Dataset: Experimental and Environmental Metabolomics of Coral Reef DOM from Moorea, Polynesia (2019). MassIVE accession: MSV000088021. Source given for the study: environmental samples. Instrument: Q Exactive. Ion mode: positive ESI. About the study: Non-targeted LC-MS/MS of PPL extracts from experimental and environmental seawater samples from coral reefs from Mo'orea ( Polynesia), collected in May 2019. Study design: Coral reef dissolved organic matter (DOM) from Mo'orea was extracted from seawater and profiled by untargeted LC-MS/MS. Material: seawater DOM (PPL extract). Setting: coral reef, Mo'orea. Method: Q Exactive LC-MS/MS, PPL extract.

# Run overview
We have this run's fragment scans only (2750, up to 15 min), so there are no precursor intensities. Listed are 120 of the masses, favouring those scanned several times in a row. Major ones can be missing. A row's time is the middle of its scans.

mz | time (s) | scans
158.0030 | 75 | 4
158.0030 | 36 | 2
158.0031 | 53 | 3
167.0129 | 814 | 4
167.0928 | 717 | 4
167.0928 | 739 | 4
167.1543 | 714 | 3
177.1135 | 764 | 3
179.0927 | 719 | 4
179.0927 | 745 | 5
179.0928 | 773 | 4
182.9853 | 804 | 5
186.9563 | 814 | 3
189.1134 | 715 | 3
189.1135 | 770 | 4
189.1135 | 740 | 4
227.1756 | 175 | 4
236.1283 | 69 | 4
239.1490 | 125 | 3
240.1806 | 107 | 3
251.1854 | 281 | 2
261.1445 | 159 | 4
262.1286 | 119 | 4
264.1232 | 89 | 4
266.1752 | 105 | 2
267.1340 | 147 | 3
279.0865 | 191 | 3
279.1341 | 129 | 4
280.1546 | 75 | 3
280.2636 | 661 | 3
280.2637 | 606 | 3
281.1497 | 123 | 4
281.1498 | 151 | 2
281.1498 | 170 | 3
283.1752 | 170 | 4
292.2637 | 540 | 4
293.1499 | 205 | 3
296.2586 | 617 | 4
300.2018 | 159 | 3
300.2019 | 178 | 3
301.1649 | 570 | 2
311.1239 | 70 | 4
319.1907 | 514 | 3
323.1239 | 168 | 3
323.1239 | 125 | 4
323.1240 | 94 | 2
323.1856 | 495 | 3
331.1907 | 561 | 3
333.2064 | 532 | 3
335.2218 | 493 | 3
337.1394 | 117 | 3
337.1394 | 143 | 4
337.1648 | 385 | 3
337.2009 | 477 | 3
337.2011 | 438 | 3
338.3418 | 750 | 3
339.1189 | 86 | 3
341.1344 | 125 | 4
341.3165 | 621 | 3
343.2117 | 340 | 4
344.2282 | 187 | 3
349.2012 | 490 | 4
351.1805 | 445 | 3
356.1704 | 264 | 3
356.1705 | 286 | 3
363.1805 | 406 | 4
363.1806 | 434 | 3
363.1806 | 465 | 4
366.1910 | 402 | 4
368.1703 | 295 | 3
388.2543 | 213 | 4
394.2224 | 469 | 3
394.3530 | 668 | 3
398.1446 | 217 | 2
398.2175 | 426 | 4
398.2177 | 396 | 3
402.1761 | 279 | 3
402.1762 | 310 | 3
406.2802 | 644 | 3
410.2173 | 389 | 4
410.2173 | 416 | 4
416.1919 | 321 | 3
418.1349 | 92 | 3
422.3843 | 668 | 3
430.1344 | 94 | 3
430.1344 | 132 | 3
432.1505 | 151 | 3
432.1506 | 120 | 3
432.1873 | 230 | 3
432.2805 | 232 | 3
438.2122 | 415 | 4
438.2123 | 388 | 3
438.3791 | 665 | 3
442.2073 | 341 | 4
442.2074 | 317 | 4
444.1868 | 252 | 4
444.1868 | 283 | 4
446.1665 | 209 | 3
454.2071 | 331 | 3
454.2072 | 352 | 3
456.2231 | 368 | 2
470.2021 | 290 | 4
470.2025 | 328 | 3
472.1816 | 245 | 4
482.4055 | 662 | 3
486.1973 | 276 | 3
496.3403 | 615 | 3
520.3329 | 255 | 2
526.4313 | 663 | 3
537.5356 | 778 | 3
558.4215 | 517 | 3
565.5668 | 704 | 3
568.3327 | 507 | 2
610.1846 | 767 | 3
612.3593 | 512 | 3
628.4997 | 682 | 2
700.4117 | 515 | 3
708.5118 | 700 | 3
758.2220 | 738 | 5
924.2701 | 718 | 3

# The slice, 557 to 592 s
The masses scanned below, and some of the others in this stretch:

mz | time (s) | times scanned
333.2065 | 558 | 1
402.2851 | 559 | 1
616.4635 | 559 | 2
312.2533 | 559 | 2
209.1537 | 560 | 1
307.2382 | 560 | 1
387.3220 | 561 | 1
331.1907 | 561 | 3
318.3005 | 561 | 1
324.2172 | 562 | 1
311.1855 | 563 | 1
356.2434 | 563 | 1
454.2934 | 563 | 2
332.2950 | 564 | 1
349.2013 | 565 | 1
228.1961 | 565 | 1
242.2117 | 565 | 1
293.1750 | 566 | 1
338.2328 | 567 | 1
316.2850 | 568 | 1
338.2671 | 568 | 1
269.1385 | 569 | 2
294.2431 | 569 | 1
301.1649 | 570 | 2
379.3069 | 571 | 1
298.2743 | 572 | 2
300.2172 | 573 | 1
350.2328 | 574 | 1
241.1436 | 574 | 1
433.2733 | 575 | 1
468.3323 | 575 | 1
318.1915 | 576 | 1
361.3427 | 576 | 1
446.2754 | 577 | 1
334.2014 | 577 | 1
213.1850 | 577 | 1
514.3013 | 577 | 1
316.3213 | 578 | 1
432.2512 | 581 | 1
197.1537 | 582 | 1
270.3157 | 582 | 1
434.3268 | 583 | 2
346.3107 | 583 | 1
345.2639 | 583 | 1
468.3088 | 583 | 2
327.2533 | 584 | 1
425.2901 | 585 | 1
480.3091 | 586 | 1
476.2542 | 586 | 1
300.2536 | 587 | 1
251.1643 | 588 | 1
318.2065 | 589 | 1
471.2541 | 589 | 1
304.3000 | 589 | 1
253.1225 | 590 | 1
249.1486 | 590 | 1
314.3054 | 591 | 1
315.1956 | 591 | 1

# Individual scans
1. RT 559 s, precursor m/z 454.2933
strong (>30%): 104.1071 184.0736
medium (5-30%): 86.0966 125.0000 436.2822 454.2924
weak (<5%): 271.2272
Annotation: lysophosphatidylcholine; LPC 13:0; C21H44NO7P; [M+H]+.
Fragment ions: 86.0966 = C5H12N+; 104.1071 = C5H14NO+; 125.0000 = C2H6O4P+; 184.0736 = C5H15NO4P+; 436.2822 = C21H43NO6P+ (loss of H2O); 454.2924 = C21H45NO7P+ precursor

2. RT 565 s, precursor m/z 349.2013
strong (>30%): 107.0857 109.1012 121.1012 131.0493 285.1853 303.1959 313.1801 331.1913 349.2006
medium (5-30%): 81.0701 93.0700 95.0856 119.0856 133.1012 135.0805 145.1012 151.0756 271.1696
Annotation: The ion is C20H29O5+. Estimated probability 1.00.
Fragment ions: 81.0701 = C6H9+; 93.0700 = C7H9+; 95.0856 = C7H11+; 107.0857 = C8H11+; 109.1012 = C8H13+; 119.0856 = C9H11+; 121.1012 = C9H13+; 131.0493 = C9H7O+; 133.1012 = C10H13+; 135.0805 = C9H11O+; 145.1012 = C11H13+; 151.0756 = C9H11O2+; 271.1696 = C18H23O2+ (loss of C2H6O3); 285.1853 = C19H25O2+ (loss of CH2O2 + H2O); 303.1959 = C19H27O3+ (loss of CH2O2); 313.1801 = C20H25O3+ (loss of 2 H2O); 331.1913 = C20H27O4+ (loss of H2O); 349.2006 = C20H29O5+ precursor

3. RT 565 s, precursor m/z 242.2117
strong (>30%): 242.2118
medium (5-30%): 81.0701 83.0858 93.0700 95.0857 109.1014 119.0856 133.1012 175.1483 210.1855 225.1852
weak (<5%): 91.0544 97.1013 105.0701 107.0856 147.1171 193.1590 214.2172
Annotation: The ion is C14H28NO2+. Estimated probability 1.00.
Fragment ions: 81.0701 = C6H9+; 83.0858 = C6H11+; 91.0544 = C7H7+; 93.0700 = C7H9+; 95.0857 = C7H11+; 97.1013 = C7H13+; 105.0701 = C8H9+; 107.0856 = C8H11+; 109.1014 = C8H13+; 119.0856 = C9H11+; 133.1012 = C10H13+; 147.1171 = C11H15+; 175.1483 = C13H19+; 193.1590 = C13H21O+; 210.1855 = C13H24NO+ (loss of CH4O); 214.2172 = C13H28NO+ (loss of CO); 225.1852 = C14H25O2+ (loss of NH3); 242.2118 = C14H28NO2+ precursor

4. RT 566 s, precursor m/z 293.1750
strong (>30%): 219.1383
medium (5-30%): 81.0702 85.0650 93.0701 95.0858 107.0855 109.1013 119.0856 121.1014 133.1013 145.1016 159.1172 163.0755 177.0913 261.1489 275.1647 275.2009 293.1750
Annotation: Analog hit: Walleminone | C=C1CC(O)C(O)C(C)C(=O)CC2C1CC2(C)C | [M+H-H2O]+ | delta +58.0055 | +C2H2O2. Ion formula C17H25O4+. The link is tentative.
Fragment ions: 81.0702 = C6H9+; 93.0701 = C7H9+; 95.0858 = C7H11+; 107.0855 = C8H11+; 109.1013 = C8H13+; 119.0856 = C9H11+; 121.1014 = C9H13+; 133.1013 = C10H13+; 145.1016 = C11H13+; 159.1172 = C12H15+; 163.0755 = C10H11O2+; 177.0913 = C11H13O2+; 219.1383 = C14H19O2+ (loss of C3H6O2); 275.1647 = C17H23O3+ (loss of H2O); 293.1750 = C17H25O4+ precursor

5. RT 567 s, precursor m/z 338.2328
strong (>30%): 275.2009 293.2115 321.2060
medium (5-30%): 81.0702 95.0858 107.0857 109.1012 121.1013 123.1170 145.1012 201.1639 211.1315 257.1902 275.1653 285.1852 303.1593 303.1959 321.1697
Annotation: C19H32NO4+; most likely C19H28O4 as [M+NH4]+. No structure assigned. Estimated probability 0.96.
Fragment ions: 81.0702 = C6H9+; 95.0858 = C7H11+; 107.0857 = C8H11+; 109.1012 = C8H13+; 121.1013 = C9H13+; 123.1170 = C9H15+; 145.1012 = C11H13+; 201.1639 = C15H21+; 257.1902 = C18H25O+; 275.1653 = C17H23O3+; 275.2009 = C18H27O2+ (loss of CH5NO2); 285.1852 = C19H25O2+ (loss of 2 H2O + NH3); 293.2115 = C18H29O3+ (loss of CH3NO); 303.1959 = C19H27O3+ (loss of H2O + NH3); 321.2060 = C19H29O4+ (loss of NH3)

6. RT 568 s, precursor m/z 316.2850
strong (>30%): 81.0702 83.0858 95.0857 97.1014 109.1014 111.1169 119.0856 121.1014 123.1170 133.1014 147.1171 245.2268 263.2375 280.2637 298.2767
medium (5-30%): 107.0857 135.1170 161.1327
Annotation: The ion is C18H38NO3+. Estimated probability 1.00.
Fragment ions: 81.0702 = C6H9+; 83.0858 = C6H11+; 95.0857 = C7H11+; 97.1014 = C7H13+; 107.0857 = C8H11+; 109.1014 = C8H13+; 111.1169 = C8H15+; 119.0856 = C9H11+; 121.1014 = C9H13+; 123.1170 = C9H15+; 133.1014 = C10H13+; 135.1170 = C10H15+; 147.1171 = C11H15+; 161.1327 = C12H17+; 245.2268 = C18H29+; 263.2375 = C18H31O+ (loss of 2 H2O + NH3); 280.2637 = C18H34NO+ (loss of 2 H2O)

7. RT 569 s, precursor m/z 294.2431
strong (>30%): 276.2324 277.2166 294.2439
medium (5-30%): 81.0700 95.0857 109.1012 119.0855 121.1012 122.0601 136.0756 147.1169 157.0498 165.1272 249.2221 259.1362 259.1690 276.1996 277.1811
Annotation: The ion is C18H32NO2+. Estimated probability 1.00.
Fragment ions: 81.0700 = C6H9+; 95.0857 = C7H11+; 109.1012 = C8H13+; 119.0855 = C9H11+; 121.1012 = C9H13+; 122.0601 = C7H8NO+; 136.0756 = C8H10NO+; 147.1169 = C11H15+; 165.1272 = C11H17O+; 249.2221 = C17H29O+ (loss of CH3NO); 276.2324 = C18H30NO+ (loss of H2O); 277.2166 = C18H29O2+ (loss of NH3); 294.2439 = C18H32NO2+ precursor

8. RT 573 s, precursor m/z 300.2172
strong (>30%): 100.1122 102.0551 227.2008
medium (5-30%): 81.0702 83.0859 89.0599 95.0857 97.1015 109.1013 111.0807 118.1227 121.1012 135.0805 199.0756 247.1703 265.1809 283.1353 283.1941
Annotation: The ion is C16H30NO4+. Estimated probability 0.94.
Fragment ions: 81.0702 = C6H9+; 83.0859 = C6H11+; 95.0857 = C7H11+; 97.1015 = C7H13+; 109.1013 = C8H13+; 111.0807 = C7H11O+; 121.1012 = C9H13+; 135.0805 = C9H11O+; 227.2008 = C14H27O2+ (loss of C2H3NO2); 247.1703 = C16H23O2+ (loss of 2 H2O + NH3); 265.1809 = C16H25O3+ (loss of H2O + NH3)

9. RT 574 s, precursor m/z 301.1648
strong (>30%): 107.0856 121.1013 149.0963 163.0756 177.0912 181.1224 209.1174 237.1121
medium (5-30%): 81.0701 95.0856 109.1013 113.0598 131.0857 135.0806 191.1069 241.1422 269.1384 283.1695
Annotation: C15H25O6+; most likely C15H24O6 as [M+H]+. No structure assigned. Estimated probability 0.95.
Fragment ions: 81.0701 = C6H9+; 95.0856 = C7H11+; 107.0856 = C8H11+; 109.1013 = C8H13+; 113.0598 = C6H9O2+; 121.1013 = C9H13+; 131.0857 = C10H11+; 135.0806 = C9H11O+; 149.0963 = C10H13O+; 163.0756 = C10H11O2+; 181.1224 = C11H17O2+; 191.1069 = C12H15O2+; 209.1174 = C12H17O3+ (loss of C3H8O3); 237.1121 = C13H17O4+; 269.1384 = C14H21O5+ (loss of CH4O)

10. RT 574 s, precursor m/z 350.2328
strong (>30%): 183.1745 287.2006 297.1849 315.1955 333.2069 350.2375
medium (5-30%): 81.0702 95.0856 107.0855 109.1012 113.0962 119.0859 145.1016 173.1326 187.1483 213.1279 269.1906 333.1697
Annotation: C20H32NO4+; most likely C20H28O4 as [M+NH4]+. No structure assigned. Estimated probability 0.96.
Fragment ions: 81.0702 = C6H9+; 95.0856 = C7H11+; 107.0855 = C8H11+; 109.1012 = C8H13+; 113.0962 = C7H13O+; 119.0859 = C9H11+; 145.1016 = C11H13+; 173.1326 = C13H17+; 183.1745 = C12H23O+; 187.1483 = C14H19+; 269.1906 = C19H25O+; 287.2006 = C19H27O2+ (loss of CH5NO2); 297.1849 = C20H25O2+ (loss of 2 H2O + NH3); 315.1955 = C20H27O3+ (loss of H2O + NH3); 333.2069 = C20H29O4+ (loss of NH3)

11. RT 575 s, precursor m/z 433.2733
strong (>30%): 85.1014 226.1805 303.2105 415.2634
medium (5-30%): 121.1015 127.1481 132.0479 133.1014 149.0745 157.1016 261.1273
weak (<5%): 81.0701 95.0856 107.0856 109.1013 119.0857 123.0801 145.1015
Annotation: C21H41N2O5S+; most likely C21H40N2O5S as [M+H]+. No structure assigned. Estimated probability 0.98.
Fragment ions: 81.0701 = C6H9+; 85.1014 = C6H13+; 95.0856 = C7H11+; 107.0856 = C8H11+; 109.1013 = C8H13+; 119.0857 = C9H11+; 121.1015 = C9H13+; 123.0801 = C8H11O+; 127.1481 = C9H19+; 132.0479 = C5H10NOS+; 133.1014 = C10H13+; 145.1015 = C11H13+; 149.0745 = C5H13N2OS+; 157.1016 = C12H13+; 226.1805 = C13H24NO2+; 261.1273 = C11H21N2O3S+; 303.2105 = C15H31N2O2S+; 415.2634 = C21H39N2O4S+ (loss of H2O)

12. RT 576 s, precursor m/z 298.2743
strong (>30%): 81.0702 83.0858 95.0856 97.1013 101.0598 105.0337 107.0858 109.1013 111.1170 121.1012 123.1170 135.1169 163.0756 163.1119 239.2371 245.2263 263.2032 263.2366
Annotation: The ion is C18H36NO2+. Estimated probability 1.00.
Fragment ions: 81.0702 = C6H9+; 83.0858 = C6H11+; 95.0856 = C7H11+; 97.1013 = C7H13+; 101.0598 = C5H9O2+; 107.0858 = C8H11+; 109.1013 = C8H13+; 111.1170 = C8H15+; 121.1012 = C9H13+; 123.1170 = C9H15+; 135.1169 = C10H15+; 163.1119 = C11H15O+; 239.2371 = C16H31O+ (loss of C2H5NO); 245.2263 = C18H29+ (loss of 2 H2O + NH3); 263.2366 = C18H31O+ (loss of H2O + NH3)

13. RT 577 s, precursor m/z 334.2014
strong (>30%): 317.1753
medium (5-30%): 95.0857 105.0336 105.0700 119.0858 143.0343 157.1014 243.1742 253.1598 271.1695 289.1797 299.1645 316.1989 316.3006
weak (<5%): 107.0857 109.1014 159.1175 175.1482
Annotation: C19H28NO4+; most likely C19H24O4 as [M+NH4]+. No structure assigned. Estimated probability 0.97.
Fragment ions: 95.0857 = C7H11+; 105.0336 = C7H5O+; 105.0700 = C8H9+; 107.0857 = C8H11+; 109.1014 = C8H13+; 119.0858 = C9H11+; 143.0343 = C6H7O4+; 157.1014 = C12H13+; 159.1175 = C12H15+; 175.1482 = C13H19+; 243.1742 = C17H23O+ (loss of C2H5NO3); 253.1598 = C18H21O+; 271.1695 = C18H23O2+ (loss of CH5NO2); 289.1797 = C18H25O3+ (loss of CH3NO); 299.1645 = C19H23O3+ (loss of H2O + NH3); 317.1753 = C19H25O4+ (loss of NH3)

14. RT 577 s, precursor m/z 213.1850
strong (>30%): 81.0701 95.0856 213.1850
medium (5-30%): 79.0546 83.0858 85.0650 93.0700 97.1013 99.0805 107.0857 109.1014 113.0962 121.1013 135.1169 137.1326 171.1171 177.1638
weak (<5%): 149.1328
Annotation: The ion is C13H25O2+. Estimated probability 1.00.
Fragment ions: 79.0546 = C6H7+; 81.0701 = C6H9+; 83.0858 = C6H11+; 85.0650 = C5H9O+; 93.0700 = C7H9+; 95.0856 = C7H11+; 97.1013 = C7H13+; 99.0805 = C6H11O+; 107.0857 = C8H11+; 109.1014 = C8H13+; 113.0962 = C7H13O+; 135.1169 = C10H15+; 137.1326 = C10H17+ (loss of C3H8O2); 149.1328 = C11H17+; 177.1638 = C13H21+ (loss of 2 H2O); 213.1850 = C13H25O2+ precursor

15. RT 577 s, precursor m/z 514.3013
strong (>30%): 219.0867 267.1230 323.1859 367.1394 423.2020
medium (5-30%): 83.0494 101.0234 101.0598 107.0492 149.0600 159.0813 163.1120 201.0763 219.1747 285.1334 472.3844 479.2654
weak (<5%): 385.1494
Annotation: C26H44NO9+; most likely C26H40O9 as [M+NH4]+. No structure assigned. Estimated probability 0.97. Class: Benzene and substituted derivatives.
Fragment ions: 83.0494 = C5H7O+; 101.0234 = C4H5O3+; 101.0598 = C5H9O2+; 107.0492 = C7H7O+; 149.0600 = C9H9O2+; 159.0813 = C11H11O+; 163.1120 = C11H15O+; 201.0763 = C9H13O5+; 219.0867 = C9H15O6+; 219.1747 = C15H23O+; 267.1230 = C14H19O5+; 285.1334 = C14H21O6+; 323.1859 = C18H27O5+; 385.1494 = C18H25O9+; 479.2654 = C26H39O8+ (loss of H2O + NH3)
Chance of each structure for C26H40O9 [M+NH4]+: CC(C)(C)c1cc(CCC(=O)OCC(CO)(CO)COC(=O)CCC(=O)O)cc(C(C)(C)C)c1O (in silico): 0.17; not listed: 0.83

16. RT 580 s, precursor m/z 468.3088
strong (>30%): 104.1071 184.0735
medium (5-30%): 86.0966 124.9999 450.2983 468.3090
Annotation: [M+H]+ of LPC 14:0, C22H46NO7P (rule-based lipid annotation).
Fragment ions: 86.0966 = C5H12N+; 104.1071 = C5H14NO+; 124.9999 = C2H6O4P+; 184.0735 = C5H15NO4P+; 450.2983 = C22H45NO6P+ (loss of H2O); 468.3090 = C22H47NO7P+ precursor

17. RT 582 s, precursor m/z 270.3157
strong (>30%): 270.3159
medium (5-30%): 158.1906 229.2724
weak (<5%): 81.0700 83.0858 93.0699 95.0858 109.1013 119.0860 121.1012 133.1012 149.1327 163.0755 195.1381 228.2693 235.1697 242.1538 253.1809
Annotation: Tentative composition C18H40N+.

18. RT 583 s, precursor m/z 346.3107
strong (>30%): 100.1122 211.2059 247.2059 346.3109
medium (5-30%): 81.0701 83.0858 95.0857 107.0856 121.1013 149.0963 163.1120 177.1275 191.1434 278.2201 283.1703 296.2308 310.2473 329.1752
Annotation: C23H40NO+; most likely C23H39NO as [M+H]+. No structure assigned. Estimated probability 0.90.
Fragment ions: 81.0701 = C6H9+; 83.0858 = C6H11+; 95.0857 = C7H11+; 100.1122 = C6H14N+; 107.0856 = C8H11+; 121.1013 = C9H13+; 149.0963 = C10H13O+; 163.1120 = C11H15O+; 177.1275 = C12H17O+; 191.1434 = C13H19O+; 211.2059 = C14H27O+; 247.2059 = C17H27O+ (loss of C6H13N); 346.3109 = C23H40NO+ precursor

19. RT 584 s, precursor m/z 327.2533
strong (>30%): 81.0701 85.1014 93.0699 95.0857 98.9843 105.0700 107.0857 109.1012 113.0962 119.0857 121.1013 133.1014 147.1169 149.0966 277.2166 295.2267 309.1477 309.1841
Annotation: The ion is C19H35O4+. Estimated probability 1.00.
Fragment ions: 81.0701 = C6H9+; 85.1014 = C6H13+; 93.0699 = C7H9+; 95.0857 = C7H11+; 105.0700 = C8H9+; 107.0857 = C8H11+; 109.1012 = C8H13+; 113.0962 = C7H13O+; 119.0857 = C9H11+; 121.1013 = C9H13+; 133.1014 = C10H13+; 147.1169 = C11H15+; 149.0966 = C10H13O+; 277.2166 = C18H29O2+; 295.2267 = C18H31O3+ (loss of CH4O)

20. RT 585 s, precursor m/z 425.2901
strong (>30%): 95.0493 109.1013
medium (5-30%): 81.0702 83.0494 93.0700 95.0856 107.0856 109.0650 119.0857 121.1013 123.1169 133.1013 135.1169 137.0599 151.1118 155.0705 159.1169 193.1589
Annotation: C24H41O6+; most likely C24H40O6 as [M+H]+. No structure assigned. Estimated probability 0.95.
Fragment ions: 81.0702 = C6H9+; 83.0494 = C5H7O+; 93.0700 = C7H9+; 95.0493 = C6H7O+; 95.0856 = C7H11+; 107.0856 = C8H11+; 109.0650 = C7H9O+; 109.1013 = C8H13+; 119.0857 = C9H11+; 121.1013 = C9H13+; 123.1169 = C9H15+; 133.1013 = C10H13+; 135.1169 = C10H15+; 137.0599 = C8H9O2+; 151.1118 = C10H15O+; 155.0705 = C8H11O3+; 159.1169 = C12H15+; 193.1589 = C13H21O+

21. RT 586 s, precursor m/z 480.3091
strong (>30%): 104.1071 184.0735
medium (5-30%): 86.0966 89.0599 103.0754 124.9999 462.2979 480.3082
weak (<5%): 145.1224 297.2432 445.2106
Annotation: LPC 15:1, C23H46NO7P, [M+H]+; lysophosphatidylcholine by its class-specific fragments.
Fragment ions: 86.0966 = C5H12N+; 89.0599 = C4H9O2+; 103.0754 = C5H11O2+; 104.1071 = C5H14NO+; 124.9999 = C2H6O4P+; 145.1224 = C8H17O2+; 184.0735 = C5H15NO4P+; 462.2979 = C23H45NO6P+ (loss of H2O); 480.3082 = C23H47NO7P+ precursor

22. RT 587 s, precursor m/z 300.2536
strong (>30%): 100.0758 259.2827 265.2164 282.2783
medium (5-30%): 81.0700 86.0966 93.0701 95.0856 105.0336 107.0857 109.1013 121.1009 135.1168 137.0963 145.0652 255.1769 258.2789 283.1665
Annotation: The ion is C17H34NO3+. Estimated probability 0.98.
Fragment ions: 81.0700 = C6H9+; 93.0701 = C7H9+; 95.0856 = C7H11+; 105.0336 = C7H5O+; 107.0857 = C8H11+; 109.1013 = C8H13+; 121.1009 = C9H13+; 135.1168 = C10H15+; 137.0963 = C9H13O+; 265.2164 = C17H29O2+ (loss of H2O + NH3)

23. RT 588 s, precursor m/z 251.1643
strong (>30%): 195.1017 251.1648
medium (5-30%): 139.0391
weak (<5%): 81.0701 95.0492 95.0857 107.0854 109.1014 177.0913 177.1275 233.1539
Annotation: The ion is C15H23O3+. Estimated probability 1.00. Class: Benzene and substituted derivatives.
Fragment ions: 139.0391 = C7H7O3+; 195.1017 = C11H15O3+ (loss of C4H8); 233.1539 = C15H21O2+ (loss of H2O); 251.1648 = C15H23O3+ precursor

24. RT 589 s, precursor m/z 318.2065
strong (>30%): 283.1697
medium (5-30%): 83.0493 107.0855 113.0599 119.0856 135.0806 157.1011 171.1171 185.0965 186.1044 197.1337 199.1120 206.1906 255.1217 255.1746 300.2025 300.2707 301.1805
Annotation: The ion is C19H28NO3+. Estimated probability 1.00.
Fragment ions: 83.0493 = C5H7O+; 107.0855 = C8H11+; 113.0599 = C6H9O2+; 119.0856 = C9H11+; 135.0806 = C9H11O+; 157.1011 = C12H13+; 171.1171 = C13H15+; 185.0965 = C13H13O+; 197.1337 = C15H17+; 199.1120 = C14H15O+; 206.1906 = C14H24N+; 255.1746 = C18H23O+ (loss of CH5NO2); 283.1697 = C19H23O2+ (loss of H2O + NH3); 301.1805 = C19H25O3+ (loss of NH3)

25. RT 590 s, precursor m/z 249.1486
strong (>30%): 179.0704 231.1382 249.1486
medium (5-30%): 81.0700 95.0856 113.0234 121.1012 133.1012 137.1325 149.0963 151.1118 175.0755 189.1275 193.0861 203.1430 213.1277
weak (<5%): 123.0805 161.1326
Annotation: C15H21O3+; most likely C15H20O3 as [M+H]+. No structure assigned. Estimated probability 0.77.
Fragment ions: 81.0700 = C6H9+; 95.0856 = C7H11+; 113.0234 = C5H5O3+; 121.1012 = C9H13+; 123.0805 = C8H11O+; 133.1012 = C10H13+; 137.1325 = C10H17+; 149.0963 = C10H13O+; 151.1118 = C10H15O+ (loss of C5H6O2); 161.1326 = C12H17+ (loss of C3H4O3); 175.0755 = C11H11O2+ (loss of C4H10O); 179.0704 = C10H11O3+ (loss of C5H10); 189.1275 = C13H17O+ (loss of C2H4O2); 193.0861 = C11H13O3+ (loss of C4H8); 203.1430 = C14H19O+ (loss of CH2O2); 213.1277 = C15H17O+ (loss of 2 H2O); 231.1382 = C15H19O2+ (loss of H2O); 249.1486 = C15H21O3+ precursor

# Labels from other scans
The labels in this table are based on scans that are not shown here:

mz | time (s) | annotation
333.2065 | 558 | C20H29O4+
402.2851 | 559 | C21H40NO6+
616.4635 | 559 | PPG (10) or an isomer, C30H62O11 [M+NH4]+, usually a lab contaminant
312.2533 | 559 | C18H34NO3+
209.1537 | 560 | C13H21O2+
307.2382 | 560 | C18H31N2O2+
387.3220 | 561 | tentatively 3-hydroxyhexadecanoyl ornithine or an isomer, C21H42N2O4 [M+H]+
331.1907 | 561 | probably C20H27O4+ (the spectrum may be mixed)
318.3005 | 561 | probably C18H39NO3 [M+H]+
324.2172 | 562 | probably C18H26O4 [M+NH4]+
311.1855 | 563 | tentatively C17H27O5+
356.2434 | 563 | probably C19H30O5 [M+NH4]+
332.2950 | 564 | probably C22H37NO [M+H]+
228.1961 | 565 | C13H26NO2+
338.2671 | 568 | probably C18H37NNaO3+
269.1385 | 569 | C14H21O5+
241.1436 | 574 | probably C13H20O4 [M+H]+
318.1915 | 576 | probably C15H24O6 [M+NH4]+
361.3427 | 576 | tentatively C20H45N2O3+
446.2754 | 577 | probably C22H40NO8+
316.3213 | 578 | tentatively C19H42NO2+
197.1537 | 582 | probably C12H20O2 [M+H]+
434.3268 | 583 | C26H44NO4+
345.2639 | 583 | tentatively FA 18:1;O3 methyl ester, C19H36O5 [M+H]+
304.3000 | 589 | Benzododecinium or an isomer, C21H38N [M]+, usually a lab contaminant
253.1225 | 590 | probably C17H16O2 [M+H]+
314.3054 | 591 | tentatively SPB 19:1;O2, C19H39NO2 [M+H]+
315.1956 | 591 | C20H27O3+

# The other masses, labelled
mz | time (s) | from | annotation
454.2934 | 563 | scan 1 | LPC 13:0, C21H44NO7P [M+H]+
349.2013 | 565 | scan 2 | C20H29O5+
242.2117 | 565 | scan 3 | C14H28NO2+
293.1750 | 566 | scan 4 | C17H25O4+
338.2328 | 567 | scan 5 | probably C19H28O4 [M+NH4]+
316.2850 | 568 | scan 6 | C18H38NO3+
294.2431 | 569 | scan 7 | C18H32NO2+
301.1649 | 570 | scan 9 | probably C15H24O6 [M+H]+
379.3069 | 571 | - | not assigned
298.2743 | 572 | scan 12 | C18H36NO2+
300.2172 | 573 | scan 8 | C16H30NO4+
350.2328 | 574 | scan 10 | probably C20H28O4 [M+NH4]+
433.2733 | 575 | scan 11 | probably C21H40N2O5S [M+H]+
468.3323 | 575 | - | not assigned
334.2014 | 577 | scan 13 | probably C19H24O4 [M+NH4]+
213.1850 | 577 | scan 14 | C13H25O2+
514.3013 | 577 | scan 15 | probably C26H40O9 [M+NH4]+
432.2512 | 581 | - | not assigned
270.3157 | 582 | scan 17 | tentatively C18H40N+
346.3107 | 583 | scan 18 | probably C23H39NO [M+H]+
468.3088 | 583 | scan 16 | LPC 14:0, C22H46NO7P [M+H]+
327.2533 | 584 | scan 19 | C19H35O4+
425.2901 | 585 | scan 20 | probably C24H40O6 [M+H]+
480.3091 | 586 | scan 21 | LPC 15:1, C23H46NO7P [M+H]+
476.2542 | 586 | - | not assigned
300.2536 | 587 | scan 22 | C17H34NO3+
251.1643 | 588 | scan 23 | C15H23O3+
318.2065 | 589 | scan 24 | C19H28NO3+
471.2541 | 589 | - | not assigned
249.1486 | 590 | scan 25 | probably C15H20O3 [M+H]+